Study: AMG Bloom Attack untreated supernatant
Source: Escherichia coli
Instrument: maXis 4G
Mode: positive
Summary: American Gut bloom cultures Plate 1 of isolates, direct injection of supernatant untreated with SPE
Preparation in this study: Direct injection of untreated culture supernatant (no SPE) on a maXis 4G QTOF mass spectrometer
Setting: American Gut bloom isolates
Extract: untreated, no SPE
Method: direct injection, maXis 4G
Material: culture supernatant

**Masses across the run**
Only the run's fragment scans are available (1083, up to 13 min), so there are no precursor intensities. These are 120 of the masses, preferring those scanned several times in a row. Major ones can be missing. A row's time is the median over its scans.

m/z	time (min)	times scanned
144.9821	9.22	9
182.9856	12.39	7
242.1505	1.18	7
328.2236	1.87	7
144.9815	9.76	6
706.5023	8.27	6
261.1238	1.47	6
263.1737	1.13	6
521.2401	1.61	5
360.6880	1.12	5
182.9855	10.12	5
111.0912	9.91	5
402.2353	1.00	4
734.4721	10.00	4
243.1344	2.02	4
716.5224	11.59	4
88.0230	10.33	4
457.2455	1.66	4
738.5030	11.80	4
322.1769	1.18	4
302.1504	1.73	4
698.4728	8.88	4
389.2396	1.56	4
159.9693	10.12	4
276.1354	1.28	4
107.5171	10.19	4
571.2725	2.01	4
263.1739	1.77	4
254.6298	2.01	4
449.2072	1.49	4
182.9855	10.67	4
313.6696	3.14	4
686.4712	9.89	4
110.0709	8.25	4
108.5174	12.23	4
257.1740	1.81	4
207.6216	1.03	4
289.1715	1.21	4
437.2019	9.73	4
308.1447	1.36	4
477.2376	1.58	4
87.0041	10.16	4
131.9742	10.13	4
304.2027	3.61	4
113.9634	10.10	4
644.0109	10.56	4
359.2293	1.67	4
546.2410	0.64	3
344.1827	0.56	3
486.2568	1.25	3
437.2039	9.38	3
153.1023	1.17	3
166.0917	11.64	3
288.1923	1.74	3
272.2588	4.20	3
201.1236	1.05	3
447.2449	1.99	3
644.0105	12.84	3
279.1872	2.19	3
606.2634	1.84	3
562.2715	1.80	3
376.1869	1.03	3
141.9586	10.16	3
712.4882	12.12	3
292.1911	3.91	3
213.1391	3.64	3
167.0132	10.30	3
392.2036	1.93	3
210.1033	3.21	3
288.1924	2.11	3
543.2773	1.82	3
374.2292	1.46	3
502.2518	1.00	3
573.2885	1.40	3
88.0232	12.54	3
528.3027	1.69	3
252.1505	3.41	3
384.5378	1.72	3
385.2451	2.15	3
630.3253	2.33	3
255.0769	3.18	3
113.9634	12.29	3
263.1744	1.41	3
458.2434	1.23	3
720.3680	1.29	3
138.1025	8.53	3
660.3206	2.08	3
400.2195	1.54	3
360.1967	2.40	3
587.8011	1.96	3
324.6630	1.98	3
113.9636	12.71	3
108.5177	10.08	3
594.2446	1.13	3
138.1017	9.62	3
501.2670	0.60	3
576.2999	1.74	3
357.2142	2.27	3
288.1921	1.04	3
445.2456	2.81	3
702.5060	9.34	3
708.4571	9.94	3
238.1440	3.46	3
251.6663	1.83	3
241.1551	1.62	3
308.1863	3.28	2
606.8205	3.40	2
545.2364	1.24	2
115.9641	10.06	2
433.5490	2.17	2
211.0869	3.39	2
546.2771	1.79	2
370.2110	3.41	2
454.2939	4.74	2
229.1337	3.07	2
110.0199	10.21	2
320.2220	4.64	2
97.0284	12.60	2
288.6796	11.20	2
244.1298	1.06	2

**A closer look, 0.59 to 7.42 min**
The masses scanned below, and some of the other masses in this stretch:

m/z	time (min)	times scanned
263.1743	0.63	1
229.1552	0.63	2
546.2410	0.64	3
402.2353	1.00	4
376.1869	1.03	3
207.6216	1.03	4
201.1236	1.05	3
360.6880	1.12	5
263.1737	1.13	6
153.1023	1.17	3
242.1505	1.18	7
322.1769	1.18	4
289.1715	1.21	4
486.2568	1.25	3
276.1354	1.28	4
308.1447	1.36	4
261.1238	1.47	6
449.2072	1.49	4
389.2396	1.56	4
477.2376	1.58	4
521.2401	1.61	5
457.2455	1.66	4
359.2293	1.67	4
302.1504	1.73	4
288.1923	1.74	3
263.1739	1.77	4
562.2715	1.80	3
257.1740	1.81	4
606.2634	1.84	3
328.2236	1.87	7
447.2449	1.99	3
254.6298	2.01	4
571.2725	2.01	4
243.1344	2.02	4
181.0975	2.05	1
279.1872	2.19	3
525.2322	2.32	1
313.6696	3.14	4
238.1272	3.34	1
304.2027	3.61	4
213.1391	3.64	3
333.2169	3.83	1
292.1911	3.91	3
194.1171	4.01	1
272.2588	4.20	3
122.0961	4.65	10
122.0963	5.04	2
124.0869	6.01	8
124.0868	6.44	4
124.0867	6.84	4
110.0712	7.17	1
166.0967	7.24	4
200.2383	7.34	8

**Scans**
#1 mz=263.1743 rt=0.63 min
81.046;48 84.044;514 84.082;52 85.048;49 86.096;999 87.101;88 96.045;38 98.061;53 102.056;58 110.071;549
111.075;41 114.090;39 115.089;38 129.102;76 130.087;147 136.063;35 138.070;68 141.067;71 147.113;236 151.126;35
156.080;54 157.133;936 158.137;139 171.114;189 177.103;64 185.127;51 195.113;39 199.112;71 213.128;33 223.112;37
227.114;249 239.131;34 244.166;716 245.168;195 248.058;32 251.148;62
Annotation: Small ions: 147.113 C6H15N2O2+, 130.087 C6H12NO2+, 102.056 C4H8NO2+, 86.096 C5H12N+, 84.044 C4H6NO+. Commonly read as 86.096 (leucine or isoleucine immonium), 84.044 (glutamate or glutamine fragment), though other structures fit. Formula: undetermined. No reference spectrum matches.

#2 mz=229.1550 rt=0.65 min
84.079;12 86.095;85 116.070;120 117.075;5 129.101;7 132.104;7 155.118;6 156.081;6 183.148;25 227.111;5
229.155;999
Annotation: [M+H]+ of C11H20N2O3; a weak lead is H-Ile-Pro-OH, CCC(C)C(N)C(=O)N1CCCC1C(=O)O or something close to it.
Possible structures for C11H20N2O3 [M+H]+ (probability): H-Ile-Pro-OH, CCC(C)C(N)C(=O)N1CCCC1C(=O)O: 18%; Leucylproline, CC(C)CC(N)C(=O)N1CCCC1C(=O)O: 14%; other: 68%
Fragment ions: 86.095: C5H12N+; 116.070: C5H10NO2+; 129.101: C6H13N2O+; 155.118: C8H15N2O+; 183.148: C10H19N2O+; 229.155: C11H21N2O3+ (precursor)

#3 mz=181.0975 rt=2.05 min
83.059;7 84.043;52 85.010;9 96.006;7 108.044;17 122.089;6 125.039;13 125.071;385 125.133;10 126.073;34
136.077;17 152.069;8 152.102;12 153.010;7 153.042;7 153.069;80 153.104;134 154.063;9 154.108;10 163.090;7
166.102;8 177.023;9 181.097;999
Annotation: Ion formula C9H13N2O2+; adduct and structure open. A better scan would help confirm this.
Fragment ions: 108.044: C6H6NO+; 125.071: C6H9N2O+; 181.097: C9H13N2O2+ (precursor)

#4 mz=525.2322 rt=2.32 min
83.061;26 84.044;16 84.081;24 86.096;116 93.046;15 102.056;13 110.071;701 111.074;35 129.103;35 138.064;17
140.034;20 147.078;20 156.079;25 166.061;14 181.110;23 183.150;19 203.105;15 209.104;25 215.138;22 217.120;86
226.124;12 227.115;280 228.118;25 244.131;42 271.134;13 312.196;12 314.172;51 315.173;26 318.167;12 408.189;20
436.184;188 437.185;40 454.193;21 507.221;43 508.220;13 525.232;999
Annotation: C22H33N6O9+; most likely C22H32N6O9 as [M+H]+. No structure assigned. Likely class: Polypeptides.
Fragment ions: 86.096: C5H12N+; 110.071: C5H8N3+; 129.103: C6H13N2O+; 314.172: C14H24N3O5+; 436.184: C19H26N5O7+; 507.221: C22H31N6O8+; 525.232: C22H33N6O9+ (precursor)

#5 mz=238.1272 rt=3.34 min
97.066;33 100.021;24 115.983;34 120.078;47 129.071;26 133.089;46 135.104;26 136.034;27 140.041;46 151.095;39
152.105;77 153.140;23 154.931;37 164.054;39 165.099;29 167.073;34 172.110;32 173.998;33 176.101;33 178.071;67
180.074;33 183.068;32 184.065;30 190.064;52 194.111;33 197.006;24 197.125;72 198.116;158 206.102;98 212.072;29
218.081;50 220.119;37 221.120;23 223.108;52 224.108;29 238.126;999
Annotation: Formula: undetermined. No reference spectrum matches.

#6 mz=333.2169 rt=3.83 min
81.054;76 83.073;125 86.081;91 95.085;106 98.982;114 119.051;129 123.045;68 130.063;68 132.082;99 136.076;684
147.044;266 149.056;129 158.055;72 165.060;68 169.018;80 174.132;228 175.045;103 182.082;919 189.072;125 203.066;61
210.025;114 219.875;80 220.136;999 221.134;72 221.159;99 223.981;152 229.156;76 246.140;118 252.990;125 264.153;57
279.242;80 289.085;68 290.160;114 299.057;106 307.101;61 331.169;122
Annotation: Ion formula probably C19H29N2O3+. A better scan would help confirm this.

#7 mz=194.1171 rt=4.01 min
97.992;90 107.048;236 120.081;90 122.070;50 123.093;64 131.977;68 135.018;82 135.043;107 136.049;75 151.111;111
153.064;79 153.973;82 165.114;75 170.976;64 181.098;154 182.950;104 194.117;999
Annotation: Losses from the precursor: HNCO to 151.111, C3H9N to 135.043. Small ions: 120.081 C8H10N+. Commonly read as 120.081 (phenylalanine immonium), though other structures fit. Formula: undetermined. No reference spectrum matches.

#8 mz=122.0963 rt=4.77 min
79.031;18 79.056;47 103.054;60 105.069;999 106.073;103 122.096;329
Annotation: Ion formula C8H12N+; adduct and structure open. Likely class: Benzene and substituted derivatives.
Fragment ions: 105.069: C8H9+; 122.096: C8H12N+ (precursor)

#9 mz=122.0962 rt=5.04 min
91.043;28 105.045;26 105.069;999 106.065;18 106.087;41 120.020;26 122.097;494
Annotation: Ion formula C8H12N+; adduct and structure open.
Fragment ions: 105.069: C8H9+; 122.097: C8H12N+ (precursor)

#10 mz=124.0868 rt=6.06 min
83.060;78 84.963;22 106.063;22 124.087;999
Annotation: Ion formula C6H10N3+; adduct and structure open.
Fragment ions: 83.060: C4H7N2+; 124.087: C6H10N3+ (precursor)

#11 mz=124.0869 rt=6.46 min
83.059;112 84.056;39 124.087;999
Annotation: Ion formula C6H10N3+; adduct and structure open.
Fragment ions: 83.059: C4H7N2+; 84.056: C3H6N3+; 124.087: C6H10N3+ (precursor)

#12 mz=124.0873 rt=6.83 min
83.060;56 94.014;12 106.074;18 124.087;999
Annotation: Ion formula C6H10N3+; adduct and structure open.
Fragment ions: 83.060: C4H7N2+; 124.087: C6H10N3+ (precursor)

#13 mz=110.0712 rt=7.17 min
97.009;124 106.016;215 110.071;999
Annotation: Ion formula probably C5H8N3+. A better scan would help confirm this.

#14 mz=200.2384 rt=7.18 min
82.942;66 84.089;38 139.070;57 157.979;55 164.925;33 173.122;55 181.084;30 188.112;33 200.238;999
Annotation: Ion formula probably C13H30N+.

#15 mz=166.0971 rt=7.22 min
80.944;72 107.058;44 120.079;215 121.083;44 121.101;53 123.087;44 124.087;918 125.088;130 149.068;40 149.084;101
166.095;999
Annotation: Losses from the precursor: C2H2O to 124.087. Small ions: 124.087 C6H10N3+, 121.101 C9H13+. Candidate ion formulas, none certain: C8H12N3O+, score 0.31. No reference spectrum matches.

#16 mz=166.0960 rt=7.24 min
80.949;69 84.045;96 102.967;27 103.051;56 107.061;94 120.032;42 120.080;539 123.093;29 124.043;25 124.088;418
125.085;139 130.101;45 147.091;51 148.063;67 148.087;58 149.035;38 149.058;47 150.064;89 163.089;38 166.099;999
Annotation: Small ions: 148.087 C8H10N3+, 120.080 C8H10N+, 84.045 C4H6NO+. Commonly read as 120.080 (phenylalanine immonium), 84.045 (glutamate or glutamine fragment), though other structures fit. Formula: undetermined. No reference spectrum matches.

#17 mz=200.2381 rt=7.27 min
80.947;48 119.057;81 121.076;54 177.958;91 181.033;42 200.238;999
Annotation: Ion formula C13H30N+; adduct and structure open.

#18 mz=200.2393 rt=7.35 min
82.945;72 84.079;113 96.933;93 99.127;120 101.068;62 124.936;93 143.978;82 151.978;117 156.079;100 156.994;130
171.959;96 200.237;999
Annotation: Ion formula probably C13H30N+. A better scan would help confirm this.

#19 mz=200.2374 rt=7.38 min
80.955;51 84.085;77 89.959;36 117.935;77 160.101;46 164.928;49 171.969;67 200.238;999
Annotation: Ion formula probably C13H30N+.

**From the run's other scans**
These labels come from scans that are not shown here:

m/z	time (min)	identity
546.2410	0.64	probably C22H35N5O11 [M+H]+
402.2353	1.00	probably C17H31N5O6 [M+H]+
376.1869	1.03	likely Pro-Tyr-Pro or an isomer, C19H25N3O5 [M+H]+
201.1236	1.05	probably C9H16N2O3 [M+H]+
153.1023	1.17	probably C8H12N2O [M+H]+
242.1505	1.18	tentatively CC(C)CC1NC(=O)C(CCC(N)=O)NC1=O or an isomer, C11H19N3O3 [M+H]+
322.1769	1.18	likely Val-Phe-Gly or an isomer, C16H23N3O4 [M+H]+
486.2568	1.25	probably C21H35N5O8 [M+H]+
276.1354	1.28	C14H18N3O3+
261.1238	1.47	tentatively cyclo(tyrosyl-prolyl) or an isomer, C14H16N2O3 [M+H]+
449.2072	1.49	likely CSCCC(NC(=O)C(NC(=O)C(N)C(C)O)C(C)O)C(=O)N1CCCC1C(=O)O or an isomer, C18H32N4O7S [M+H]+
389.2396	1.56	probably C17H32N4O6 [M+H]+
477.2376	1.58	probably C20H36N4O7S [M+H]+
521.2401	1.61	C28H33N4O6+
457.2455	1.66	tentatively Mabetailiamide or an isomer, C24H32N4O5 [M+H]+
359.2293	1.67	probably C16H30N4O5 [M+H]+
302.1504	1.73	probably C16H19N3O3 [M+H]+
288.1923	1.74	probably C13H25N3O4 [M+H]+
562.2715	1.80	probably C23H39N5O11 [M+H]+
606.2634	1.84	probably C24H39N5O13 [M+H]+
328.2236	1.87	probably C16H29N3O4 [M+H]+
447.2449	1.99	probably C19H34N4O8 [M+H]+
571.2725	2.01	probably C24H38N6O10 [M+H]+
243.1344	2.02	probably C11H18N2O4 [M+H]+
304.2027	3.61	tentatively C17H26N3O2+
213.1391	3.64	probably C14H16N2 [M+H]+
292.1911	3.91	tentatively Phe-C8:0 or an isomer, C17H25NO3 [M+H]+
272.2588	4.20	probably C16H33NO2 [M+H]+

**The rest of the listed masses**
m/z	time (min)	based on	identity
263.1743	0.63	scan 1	unassigned
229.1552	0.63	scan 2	tentatively H-Ile-Pro-OH or an isomer, C11H20N2O3 [M+H]+
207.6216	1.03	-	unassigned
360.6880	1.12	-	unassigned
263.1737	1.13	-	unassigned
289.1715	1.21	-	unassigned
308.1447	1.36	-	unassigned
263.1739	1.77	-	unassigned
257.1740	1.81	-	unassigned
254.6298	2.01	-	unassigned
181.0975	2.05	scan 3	probably C9H13N2O2+
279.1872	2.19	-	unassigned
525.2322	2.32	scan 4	probably C22H32N6O9 [M+H]+
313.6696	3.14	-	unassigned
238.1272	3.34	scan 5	unassigned
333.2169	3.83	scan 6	tentatively C19H29N2O3+
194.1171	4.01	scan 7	unassigned
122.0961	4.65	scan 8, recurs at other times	C8H12N+ (perhaps background, or a peak's tail)
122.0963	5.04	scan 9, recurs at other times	C8H12N+ (perhaps background, or a peak's tail)
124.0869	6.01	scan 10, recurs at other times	C6H10N3+ (perhaps background, or a peak's tail)
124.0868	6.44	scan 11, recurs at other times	C6H10N3+ (perhaps background, or a peak's tail)
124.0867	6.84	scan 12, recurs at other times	C6H10N3+ (perhaps background, or a peak's tail)
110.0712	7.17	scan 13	tentatively C5H8N3+
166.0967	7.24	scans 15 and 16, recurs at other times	unassigned (perhaps background, or a peak's tail)
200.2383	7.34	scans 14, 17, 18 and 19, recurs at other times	tentatively C13H30N+ (perhaps background, or a peak's tail)